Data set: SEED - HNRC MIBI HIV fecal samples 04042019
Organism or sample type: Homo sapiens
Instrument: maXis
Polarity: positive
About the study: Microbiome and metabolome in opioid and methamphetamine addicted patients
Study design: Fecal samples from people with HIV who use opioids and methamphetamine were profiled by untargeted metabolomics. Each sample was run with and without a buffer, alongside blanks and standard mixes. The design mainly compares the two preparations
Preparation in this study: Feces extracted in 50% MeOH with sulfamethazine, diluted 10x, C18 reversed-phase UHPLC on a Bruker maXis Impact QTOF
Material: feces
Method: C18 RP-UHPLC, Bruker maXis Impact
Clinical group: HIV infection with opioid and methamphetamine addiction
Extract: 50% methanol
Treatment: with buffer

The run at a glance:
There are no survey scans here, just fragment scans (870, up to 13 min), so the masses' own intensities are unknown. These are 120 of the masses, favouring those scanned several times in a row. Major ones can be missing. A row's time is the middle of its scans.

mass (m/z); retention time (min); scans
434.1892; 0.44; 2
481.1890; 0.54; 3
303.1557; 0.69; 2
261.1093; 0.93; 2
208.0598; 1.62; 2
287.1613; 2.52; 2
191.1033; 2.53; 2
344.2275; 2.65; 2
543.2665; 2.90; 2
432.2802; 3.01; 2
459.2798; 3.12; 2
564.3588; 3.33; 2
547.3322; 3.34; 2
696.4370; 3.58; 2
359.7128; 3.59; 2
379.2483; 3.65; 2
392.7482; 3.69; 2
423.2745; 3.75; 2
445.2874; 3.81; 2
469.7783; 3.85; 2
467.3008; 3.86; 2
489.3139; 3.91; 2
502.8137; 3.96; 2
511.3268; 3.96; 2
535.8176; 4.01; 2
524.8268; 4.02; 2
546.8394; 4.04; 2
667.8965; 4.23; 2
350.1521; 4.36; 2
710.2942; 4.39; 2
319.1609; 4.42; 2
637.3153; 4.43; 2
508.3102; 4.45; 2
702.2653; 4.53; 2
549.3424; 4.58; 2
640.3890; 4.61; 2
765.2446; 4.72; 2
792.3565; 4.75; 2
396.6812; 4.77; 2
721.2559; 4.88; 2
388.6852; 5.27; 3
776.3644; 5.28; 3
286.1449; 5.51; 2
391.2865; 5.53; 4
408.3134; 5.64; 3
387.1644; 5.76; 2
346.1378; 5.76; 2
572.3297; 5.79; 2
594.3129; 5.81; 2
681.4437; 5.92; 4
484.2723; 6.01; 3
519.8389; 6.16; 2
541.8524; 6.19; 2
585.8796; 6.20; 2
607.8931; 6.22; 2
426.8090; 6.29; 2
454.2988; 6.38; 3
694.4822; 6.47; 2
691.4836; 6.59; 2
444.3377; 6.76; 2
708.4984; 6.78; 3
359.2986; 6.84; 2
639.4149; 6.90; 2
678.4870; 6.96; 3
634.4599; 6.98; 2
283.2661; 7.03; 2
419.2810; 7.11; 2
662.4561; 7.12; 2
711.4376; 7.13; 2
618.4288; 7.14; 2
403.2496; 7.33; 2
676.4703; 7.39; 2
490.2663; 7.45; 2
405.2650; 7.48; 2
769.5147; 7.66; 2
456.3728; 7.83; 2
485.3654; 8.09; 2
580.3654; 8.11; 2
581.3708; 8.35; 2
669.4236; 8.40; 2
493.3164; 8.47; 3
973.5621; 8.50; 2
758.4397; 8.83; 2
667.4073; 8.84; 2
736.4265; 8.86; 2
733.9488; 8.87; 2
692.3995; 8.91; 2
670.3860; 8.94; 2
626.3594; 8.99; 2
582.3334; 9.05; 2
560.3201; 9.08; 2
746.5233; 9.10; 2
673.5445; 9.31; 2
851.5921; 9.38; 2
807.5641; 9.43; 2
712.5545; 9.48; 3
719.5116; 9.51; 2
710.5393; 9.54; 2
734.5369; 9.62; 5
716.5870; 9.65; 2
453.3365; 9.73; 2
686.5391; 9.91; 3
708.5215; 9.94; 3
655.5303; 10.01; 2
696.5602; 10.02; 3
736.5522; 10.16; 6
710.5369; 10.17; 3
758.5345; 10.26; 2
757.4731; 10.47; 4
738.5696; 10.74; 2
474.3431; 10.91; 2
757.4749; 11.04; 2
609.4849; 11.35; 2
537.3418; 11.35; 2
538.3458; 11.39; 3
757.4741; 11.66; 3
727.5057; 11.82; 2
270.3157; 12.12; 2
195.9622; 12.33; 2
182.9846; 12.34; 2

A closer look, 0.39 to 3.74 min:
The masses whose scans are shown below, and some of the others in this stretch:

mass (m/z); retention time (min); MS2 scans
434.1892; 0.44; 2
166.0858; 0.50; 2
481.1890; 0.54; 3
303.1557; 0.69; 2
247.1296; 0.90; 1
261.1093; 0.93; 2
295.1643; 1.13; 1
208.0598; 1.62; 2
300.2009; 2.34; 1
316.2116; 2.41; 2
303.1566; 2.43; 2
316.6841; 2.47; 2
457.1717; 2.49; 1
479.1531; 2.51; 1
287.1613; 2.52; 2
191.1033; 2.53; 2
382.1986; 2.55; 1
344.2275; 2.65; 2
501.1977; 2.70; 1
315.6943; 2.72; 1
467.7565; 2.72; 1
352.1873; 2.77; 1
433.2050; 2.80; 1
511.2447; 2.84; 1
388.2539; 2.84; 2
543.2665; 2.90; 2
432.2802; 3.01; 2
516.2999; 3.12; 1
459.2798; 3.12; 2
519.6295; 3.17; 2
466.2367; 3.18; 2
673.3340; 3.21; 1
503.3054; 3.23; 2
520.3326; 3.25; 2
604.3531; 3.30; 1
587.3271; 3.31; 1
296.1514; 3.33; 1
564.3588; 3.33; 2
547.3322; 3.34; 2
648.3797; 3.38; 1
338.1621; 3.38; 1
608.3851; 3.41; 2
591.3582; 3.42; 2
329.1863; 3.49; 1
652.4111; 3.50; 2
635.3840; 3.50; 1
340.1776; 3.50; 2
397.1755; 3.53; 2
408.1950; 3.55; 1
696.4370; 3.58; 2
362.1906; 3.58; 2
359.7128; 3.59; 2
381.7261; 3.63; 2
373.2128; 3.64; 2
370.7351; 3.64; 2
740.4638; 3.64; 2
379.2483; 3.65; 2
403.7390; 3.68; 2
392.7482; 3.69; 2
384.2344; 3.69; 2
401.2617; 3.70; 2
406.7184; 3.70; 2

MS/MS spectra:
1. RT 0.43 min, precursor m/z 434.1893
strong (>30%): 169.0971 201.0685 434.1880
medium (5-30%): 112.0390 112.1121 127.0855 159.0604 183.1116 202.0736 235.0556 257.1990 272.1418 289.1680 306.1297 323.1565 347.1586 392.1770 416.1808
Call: Likely formula C17H31N5O4S2 ([M+H]+, ion C17H32N5O4S2+).

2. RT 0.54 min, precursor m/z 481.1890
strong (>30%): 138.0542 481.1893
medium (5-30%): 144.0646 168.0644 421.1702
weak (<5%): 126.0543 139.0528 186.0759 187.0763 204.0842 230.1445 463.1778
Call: Ion formula C18H34NaO13+; adduct and structure open. A better scan would help confirm this.

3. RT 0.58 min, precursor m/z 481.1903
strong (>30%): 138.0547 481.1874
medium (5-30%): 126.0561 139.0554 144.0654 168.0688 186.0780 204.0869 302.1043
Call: Ion formula C18H34NaO13+; adduct and structure open. A better scan would help confirm this.

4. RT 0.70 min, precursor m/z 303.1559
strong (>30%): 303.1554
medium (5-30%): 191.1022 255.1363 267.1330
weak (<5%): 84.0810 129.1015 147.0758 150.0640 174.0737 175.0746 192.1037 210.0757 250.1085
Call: Likely formula C14H18N6O2 ([M+H]+, ion C14H19N6O2+). A better scan would help confirm this.
Candidates for C14H18N6O2 [M+H]+, with the chance of each:
Nc1nc(NC2CC2)c2ncn(C=C3CC3(CO)CO)c2n1 (0.25)
C=CCNc1nc(N)nc2c1ncn2C=C1CC1(CO)CO (0.04)
not listed (0.71)

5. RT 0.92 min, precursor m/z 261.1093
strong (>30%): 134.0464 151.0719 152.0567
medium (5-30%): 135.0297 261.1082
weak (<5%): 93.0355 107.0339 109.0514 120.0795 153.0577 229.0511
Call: Peaks explained: 152.0567 C5H6N5O+, 135.0297 C5H3N4O+, 134.0464 C5H4N5+. Likely formula C11H12N6O2 ([M+H]+, ion C11H13N6O2+).
Candidates for C11H12N6O2 [M+H]+, with the chance of each:
Nc1nc(N)c2ncn(C3C=CC(C(=O)O)C3)c2n1 (in silico) (0.19)
not listed (0.81)

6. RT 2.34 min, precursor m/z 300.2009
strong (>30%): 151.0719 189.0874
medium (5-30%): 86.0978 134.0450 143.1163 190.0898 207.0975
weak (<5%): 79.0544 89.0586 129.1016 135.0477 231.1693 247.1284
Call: Ion formula C12H30NO7+; adduct and structure open. A better scan would help confirm this. Much of the strong signal is not assigned to this ion.

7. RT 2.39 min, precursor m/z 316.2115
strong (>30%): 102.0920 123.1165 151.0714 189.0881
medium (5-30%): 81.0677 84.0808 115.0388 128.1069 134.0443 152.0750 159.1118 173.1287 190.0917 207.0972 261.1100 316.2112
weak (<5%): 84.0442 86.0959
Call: Ion formula C16H30NO5+; adduct and structure open. A better scan would help confirm this. Much of the strong signal is not assigned to this ion.

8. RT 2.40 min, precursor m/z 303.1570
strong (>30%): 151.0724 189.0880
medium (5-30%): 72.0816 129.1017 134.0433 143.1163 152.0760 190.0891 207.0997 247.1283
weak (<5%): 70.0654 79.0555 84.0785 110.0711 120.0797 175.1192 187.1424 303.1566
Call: Assigned product ions: 247.1283 C11H15N6O+, 207.0997 C8H11N6O+, 189.0880 C8H9N6+. Likely formula C14H18N6O2 ([M+H]+, ion C14H19N6O2+). Class: Nucleoside and nucleotide analogues.

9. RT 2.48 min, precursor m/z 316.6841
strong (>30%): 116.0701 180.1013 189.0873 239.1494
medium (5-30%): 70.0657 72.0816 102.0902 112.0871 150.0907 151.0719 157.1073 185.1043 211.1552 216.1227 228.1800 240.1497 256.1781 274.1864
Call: Low-mass fragments fit 116.0701 C5H10NO2+, 72.0816 C4H10N+, 70.0657 C4H8N+. Commonly read as 70.0657 (proline immonium), though other structures fit.

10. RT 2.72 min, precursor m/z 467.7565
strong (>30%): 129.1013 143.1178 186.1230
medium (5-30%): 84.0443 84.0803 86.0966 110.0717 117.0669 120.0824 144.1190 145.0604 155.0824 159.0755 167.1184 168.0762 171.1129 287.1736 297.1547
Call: Low-mass fragments fit 86.0966 C5H12N+, 84.0803 C5H10N+. Commonly read as 86.0966 (leucine or isoleucine immonium), 84.0803 (lysine or pipecolate immonium), though other structures fit.

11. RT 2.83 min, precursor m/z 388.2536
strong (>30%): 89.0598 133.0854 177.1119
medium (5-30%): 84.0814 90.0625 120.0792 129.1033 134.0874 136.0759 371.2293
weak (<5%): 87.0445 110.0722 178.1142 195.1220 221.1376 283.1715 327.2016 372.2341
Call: [M+NH4]+ of C16H34O9, probably Octaethylene glycol, OCCOCCOCCOCCOCCOCCOCCOCCO.
Candidates for C16H34O9 [M+NH4]+, with the chance of each:
Octaethylene glycol, OCCOCCOCCOCCOCCOCCOCCOCCO (0.87)
not listed (0.13)

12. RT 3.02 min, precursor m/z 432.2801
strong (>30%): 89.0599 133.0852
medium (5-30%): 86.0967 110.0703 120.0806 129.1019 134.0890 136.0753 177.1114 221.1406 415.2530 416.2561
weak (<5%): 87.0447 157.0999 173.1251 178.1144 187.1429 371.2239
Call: Assigned ions: 415.2530 C18H39O10+, 177.1114 C8H17O4+, 89.0599 C4H9O2+. [M+NH4]+ of C18H38O10, probably Nonaethylene glycol, OCCOCCOCCOCCOCCOCCOCCOCCOCCO.
Candidates for C18H38O10 [M+NH4]+, with the chance of each:
Nonaethylene glycol, OCCOCCOCCOCCOCCOCCOCCOCCOCCO (0.85)
not listed (0.15)

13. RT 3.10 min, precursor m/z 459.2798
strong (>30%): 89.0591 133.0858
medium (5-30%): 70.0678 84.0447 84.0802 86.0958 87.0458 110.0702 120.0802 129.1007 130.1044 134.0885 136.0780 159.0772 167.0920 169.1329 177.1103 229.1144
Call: Low-mass fragments fit 89.0591 C4H9O2+, 86.0958 C5H12N+, 84.0802 C5H10N+, 84.0447 C4H6NO+. Commonly read as 89.0591 (polyethylene glycol unit), though other structures fit.

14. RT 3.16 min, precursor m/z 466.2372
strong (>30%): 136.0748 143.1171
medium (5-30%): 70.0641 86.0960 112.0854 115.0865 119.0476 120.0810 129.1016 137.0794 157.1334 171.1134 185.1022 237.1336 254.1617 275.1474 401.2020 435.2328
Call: Low-mass fragments fit 120.0810 C8H10N+, 115.0865 C5H11N2O+, 86.0960 C5H12N+, 70.0641 C4H8N+. Commonly read as 86.0960 (leucine or isoleucine immonium), though other structures fit.

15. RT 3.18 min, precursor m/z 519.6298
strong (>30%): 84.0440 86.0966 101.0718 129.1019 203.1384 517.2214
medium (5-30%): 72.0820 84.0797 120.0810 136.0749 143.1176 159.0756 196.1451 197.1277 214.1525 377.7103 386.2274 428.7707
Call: Low-mass fragments fit 120.0810 C8H10N+, 101.0718 C4H9N2O+, 86.0966 C5H12N+, 84.0797 C5H10N+, 72.0820 C4H10N+. Commonly read as 120.0810 (phenylalanine immonium), 86.0966 (leucine or isoleucine immonium), 84.0797 (lysine or pipecolate immonium), though other structures fit.

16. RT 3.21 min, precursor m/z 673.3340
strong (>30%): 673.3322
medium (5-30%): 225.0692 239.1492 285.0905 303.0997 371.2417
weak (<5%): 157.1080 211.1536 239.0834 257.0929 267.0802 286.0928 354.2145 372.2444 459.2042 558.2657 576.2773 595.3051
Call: No annotation.

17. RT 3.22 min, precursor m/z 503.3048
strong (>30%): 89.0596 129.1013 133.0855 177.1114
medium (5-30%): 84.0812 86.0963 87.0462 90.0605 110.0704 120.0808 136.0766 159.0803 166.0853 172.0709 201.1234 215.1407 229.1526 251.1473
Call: Low-mass fragments fit 120.0808 C8H10N+, 89.0596 C4H9O2+, 86.0963 C5H12N+, 84.0812 C5H10N+. Commonly read as 89.0596 (polyethylene glycol unit), 86.0963 (leucine or isoleucine immonium), though other structures fit.

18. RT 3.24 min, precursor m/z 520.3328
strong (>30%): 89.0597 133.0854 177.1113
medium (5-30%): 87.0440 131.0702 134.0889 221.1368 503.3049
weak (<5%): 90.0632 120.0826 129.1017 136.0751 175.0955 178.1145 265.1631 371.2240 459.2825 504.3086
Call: undecaethylene glycol, C22H46O12, [M+NH4]+, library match (level 2). SMILES OCCOCCOCCOCCOCCOCCOCCOCCOCCOCCOCCO

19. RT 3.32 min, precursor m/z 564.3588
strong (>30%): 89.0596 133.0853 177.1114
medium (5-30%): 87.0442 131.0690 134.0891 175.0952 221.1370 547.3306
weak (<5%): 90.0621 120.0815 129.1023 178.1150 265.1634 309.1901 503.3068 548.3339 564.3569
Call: [M+NH4]+, C24H50O13, OCCOCCOCCOCCOCCOCCOCCOCCOCCOCCOCCOCCO, dodecaethylene glycol [level 2]

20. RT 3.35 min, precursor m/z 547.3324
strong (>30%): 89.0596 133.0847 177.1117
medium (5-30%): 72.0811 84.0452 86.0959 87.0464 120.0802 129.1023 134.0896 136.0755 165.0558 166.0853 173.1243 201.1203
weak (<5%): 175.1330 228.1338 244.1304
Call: Appears at about the same time as scan 19, and the two masses fit one molecule, C24H50O13, as [M+NH4]+ there and [M+H]+ here. Going by this scan only: Low-mass fragments fit 89.0596 C4H9O2+, 86.0959 C5H12N+, 84.0452 C4H6NO+, 72.0811 C4H10N+. Commonly read as 89.0596 (polyethylene glycol unit), 86.0959 (leucine or isoleucine immonium), though other structures fit.

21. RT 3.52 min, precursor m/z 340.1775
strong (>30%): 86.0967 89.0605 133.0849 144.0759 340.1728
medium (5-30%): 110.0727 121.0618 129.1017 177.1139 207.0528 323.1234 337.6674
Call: Low-mass fragments fit 89.0605 C4H9O2+, 86.0967 C5H12N+. Commonly read as 89.0605 (polyethylene glycol unit), 86.0967 (leucine or isoleucine immonium), though other structures fit.

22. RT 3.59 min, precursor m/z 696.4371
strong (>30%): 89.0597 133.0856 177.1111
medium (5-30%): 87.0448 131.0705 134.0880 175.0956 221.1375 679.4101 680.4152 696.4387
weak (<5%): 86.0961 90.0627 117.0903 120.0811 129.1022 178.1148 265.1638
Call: [M+NH4]+ of C30H62O16, probably HO-PEG15-OH, OCCOCCOCCOCCOCCOCCOCCOCCOCCOCCOCCOCCOCCOCCOCCO.
Candidates for C30H62O16 [M+NH4]+, with the chance of each:
HO-PEG15-OH, OCCOCCOCCOCCOCCOCCOCCOCCOCCOCCOCCOCCOCCOCCOCCO (0.75)
not listed (0.25)

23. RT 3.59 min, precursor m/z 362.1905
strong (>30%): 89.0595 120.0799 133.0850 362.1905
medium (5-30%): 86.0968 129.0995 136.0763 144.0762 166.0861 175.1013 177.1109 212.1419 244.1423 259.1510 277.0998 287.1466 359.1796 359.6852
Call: Low-mass fragments fit 89.0595 C4H9O2+, 86.0968 C5H12N+. Commonly read as 89.0595 (polyethylene glycol unit), 86.0968 (leucine or isoleucine immonium), though other structures fit.

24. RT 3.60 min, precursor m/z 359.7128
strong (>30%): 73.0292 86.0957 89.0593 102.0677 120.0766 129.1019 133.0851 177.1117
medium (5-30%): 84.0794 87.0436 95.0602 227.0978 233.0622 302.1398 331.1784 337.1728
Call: Low-mass fragments fit 89.0593 C4H9O2+, 87.0436 C4H7O2+, 86.0957 C5H12N+, 84.0794 C5H10N+, 73.0292 C3H5O2+. Commonly read as 89.0593 (polyethylene glycol unit), 86.0957 (leucine or isoleucine immonium), 84.0794 (lysine or pipecolate immonium), though other structures fit.

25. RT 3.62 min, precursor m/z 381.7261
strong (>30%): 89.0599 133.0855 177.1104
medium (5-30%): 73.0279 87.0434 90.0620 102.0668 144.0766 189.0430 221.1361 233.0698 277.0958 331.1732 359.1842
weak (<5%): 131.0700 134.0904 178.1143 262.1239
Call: Low-mass fragments fit 89.0599 C4H9O2+, 87.0434 C4H7O2+, 73.0279 C3H5O2+. Commonly read as 89.0599 (polyethylene glycol unit), though other structures fit.

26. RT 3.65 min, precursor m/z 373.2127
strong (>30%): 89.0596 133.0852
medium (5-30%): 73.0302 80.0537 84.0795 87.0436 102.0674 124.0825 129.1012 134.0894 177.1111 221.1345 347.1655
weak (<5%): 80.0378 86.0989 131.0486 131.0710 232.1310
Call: Likely magnesium adduct ion: MgC17H35NO4S+.

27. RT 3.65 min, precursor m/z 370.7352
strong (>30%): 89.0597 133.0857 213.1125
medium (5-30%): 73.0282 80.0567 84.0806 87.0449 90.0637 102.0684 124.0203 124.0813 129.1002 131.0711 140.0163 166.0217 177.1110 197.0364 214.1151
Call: Low-mass fragments fit 89.0597 C4H9O2+, 87.0449 C4H7O2+, 84.0806 C5H10N+, 73.0282 C3H5O2+. Commonly read as 89.0597 (polyethylene glycol unit), though other structures fit.

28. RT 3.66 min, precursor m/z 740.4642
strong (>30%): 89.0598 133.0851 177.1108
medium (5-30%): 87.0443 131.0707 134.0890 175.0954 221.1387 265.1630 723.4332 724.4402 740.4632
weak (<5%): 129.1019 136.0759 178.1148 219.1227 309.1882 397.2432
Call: [M+NH4]+ of C32H66O17; best candidate, uncertain: HO-PEG16-OH, OCCOCCOCCOCCOCCOCCOCCOCCOCCOCCOCCOCCOCCOCCOCCOCCO.
Candidates for C32H66O17 [M+NH4]+, with the chance of each:
HO-PEG16-OH, OCCOCCOCCOCCOCCOCCOCCOCCOCCOCCOCCOCCOCCOCCOCCOCCO (0.68)
not listed (0.32)

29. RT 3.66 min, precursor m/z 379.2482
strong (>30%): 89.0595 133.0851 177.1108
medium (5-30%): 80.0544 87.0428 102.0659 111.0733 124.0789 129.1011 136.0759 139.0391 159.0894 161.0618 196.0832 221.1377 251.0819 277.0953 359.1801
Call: Tentative composition C22H35O5+. A better scan would help confirm this.

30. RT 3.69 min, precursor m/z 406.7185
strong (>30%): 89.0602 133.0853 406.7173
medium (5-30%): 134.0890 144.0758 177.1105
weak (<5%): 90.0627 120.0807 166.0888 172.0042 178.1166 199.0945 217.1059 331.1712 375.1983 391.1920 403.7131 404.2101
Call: Low-mass fragments fit 120.0807 C8H10N+, 89.0602 C4H9O2+. Commonly read as 89.0602 (polyethylene glycol unit), though other structures fit.

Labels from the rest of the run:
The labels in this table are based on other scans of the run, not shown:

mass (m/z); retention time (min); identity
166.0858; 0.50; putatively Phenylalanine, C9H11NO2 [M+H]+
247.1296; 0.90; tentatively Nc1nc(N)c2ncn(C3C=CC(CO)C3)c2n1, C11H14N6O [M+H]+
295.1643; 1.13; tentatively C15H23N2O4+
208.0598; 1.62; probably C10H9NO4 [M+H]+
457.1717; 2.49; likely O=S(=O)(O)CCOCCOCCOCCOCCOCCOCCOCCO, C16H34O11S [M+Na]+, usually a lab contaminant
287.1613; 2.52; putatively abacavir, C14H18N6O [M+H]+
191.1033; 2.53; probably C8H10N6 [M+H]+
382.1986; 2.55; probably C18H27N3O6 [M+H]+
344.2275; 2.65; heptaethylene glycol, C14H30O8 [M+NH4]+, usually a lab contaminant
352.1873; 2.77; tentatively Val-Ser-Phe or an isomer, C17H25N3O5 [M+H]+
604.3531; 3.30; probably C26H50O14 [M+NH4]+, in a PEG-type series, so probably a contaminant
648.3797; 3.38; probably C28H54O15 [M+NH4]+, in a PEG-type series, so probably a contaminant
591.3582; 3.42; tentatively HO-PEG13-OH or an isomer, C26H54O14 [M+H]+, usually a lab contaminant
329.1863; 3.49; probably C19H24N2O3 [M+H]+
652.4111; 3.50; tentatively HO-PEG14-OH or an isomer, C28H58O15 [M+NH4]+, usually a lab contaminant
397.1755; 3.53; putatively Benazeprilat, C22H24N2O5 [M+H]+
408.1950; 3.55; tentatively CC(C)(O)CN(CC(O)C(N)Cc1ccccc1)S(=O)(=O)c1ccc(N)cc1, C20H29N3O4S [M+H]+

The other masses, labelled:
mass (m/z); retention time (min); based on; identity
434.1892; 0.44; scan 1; probably C17H31N5O4S2 [M+H]+
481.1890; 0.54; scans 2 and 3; probably C18H34NaO13+
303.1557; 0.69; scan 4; probably C14H18N6O2 [M+H]+
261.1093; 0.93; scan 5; probably C11H12N6O2 [M+H]+
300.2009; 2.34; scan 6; probably C12H30NO7+ (the spectrum may be mixed)
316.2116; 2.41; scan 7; probably C16H30NO5+ (the spectrum may be mixed)
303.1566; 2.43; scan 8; probably C14H18N6O2 [M+H]+
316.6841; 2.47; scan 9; no label
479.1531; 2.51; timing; probably [M+2Na-H]+ of the molecule that gives 457.1717 (likely O=S(=O)(O)CCOCCOCCOCCOCCOCCOCCOCCO), usually a lab contaminant
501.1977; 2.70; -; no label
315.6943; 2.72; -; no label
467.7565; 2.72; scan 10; no label
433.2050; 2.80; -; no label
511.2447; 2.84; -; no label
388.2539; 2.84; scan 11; likely Octaethylene glycol, C16H34O9 [M+NH4]+, usually a lab contaminant
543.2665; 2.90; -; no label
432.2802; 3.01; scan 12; likely Nonaethylene glycol, C18H38O10 [M+NH4]+, usually a lab contaminant
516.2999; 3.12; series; probably an ethoxylated polymer, in a series 44.026 Da apart in neutral mass
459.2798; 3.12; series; probably an ethoxylated polymer, in a series 44.026 Da apart in neutral mass
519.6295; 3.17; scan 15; no label
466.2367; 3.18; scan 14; no label
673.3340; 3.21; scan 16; no label
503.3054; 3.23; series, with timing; probably [M+H]+ of the molecule that gives 520.3326 (putatively undecaethylene glycol), usually a lab contaminant
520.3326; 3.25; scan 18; putatively undecaethylene glycol, C22H46O12 [M+NH4]+, usually a lab contaminant
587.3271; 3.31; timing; probably [M+H]+ of the molecule that gives 604.3531 (C26H50O14), in a PEG-type series, so probably a contaminant
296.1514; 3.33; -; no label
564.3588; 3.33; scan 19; putatively dodecaethylene glycol, C24H50O13 [M+NH4]+, usually a lab contaminant
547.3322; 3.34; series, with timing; probably [M+H]+ of the molecule that gives 564.3588 (putatively dodecaethylene glycol), usually a lab contaminant
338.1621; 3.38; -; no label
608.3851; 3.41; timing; probably [M+NH4]+ of the molecule that gives 591.3582 (tentatively HO-PEG13-OH or an isomer), usually a lab contaminant
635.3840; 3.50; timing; probably [M+H]+ of the molecule that gives 652.4111 (tentatively HO-PEG14-OH or an isomer), usually a lab contaminant
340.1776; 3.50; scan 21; no label
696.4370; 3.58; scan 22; likely HO-PEG15-OH, C30H62O16 [M+NH4]+, usually a lab contaminant
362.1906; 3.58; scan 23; no label
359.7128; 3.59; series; probably an ethoxylated polymer, in a series 44.026 Da apart in neutral mass
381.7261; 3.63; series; probably an ethoxylated polymer, in a series 44.026 Da apart in neutral mass
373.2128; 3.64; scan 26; probably a magnesium adduct ion
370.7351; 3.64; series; probably an ethoxylated polymer, in a series 44.026 Da apart in neutral mass
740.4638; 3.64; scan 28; tentatively HO-PEG16-OH, C32H66O17 [M+NH4]+, usually a lab contaminant
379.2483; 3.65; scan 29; tentatively C22H35O5+, in a PEG-type series, so probably a contaminant
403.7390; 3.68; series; probably an ethoxylated polymer, in a series 44.026 Da apart in neutral mass
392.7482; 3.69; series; probably an ethoxylated polymer, in a series 44.026 Da apart in neutral mass
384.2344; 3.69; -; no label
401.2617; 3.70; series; probably an ethoxylated polymer, in a series 44.026 Da apart in neutral mass
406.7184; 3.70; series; probably an ethoxylated polymer, in a series 44.026 Da apart in neutral mass

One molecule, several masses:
- At 2.49 min, 2 masses probably come from one molecule, likely O=S(=O)(O)CCOCCOCCOCCOCCOCCOCCOCCO (C16H34O11S), usually a lab contaminant: 457.1717 [M+Na]+ and 479.1531 [M+2Na-H]+.
- At 3.25 min, 2 masses probably come from one molecule, putatively undecaethylene glycol (C22H46O12), usually a lab contaminant: 520.3326 [M+NH4]+ and 503.3054 [M+H]+.
- At 3.30 min, 2 masses probably come from one molecule, C26H50O14, in a PEG-type series, so probably a contaminant: 604.3531 [M+NH4]+ and 587.3271 [M+H]+.
- At 3.33 min, 2 masses probably come from one molecule, putatively dodecaethylene glycol (C24H50O13), usually a lab contaminant: 564.3588 [M+NH4]+ and 547.3322 [M+H]+.
- At 3.42 min, 2 masses probably come from one molecule, tentatively HO-PEG13-OH or an isomer (C26H54O14), usually a lab contaminant: 591.3582 [M+H]+ and 608.3851 [M+NH4]+.
- At 3.50 min, 2 masses probably come from one molecule, tentatively HO-PEG14-OH or an isomer (C28H58O15), usually a lab contaminant: 652.4111 [M+NH4]+ and 635.3840 [M+H]+.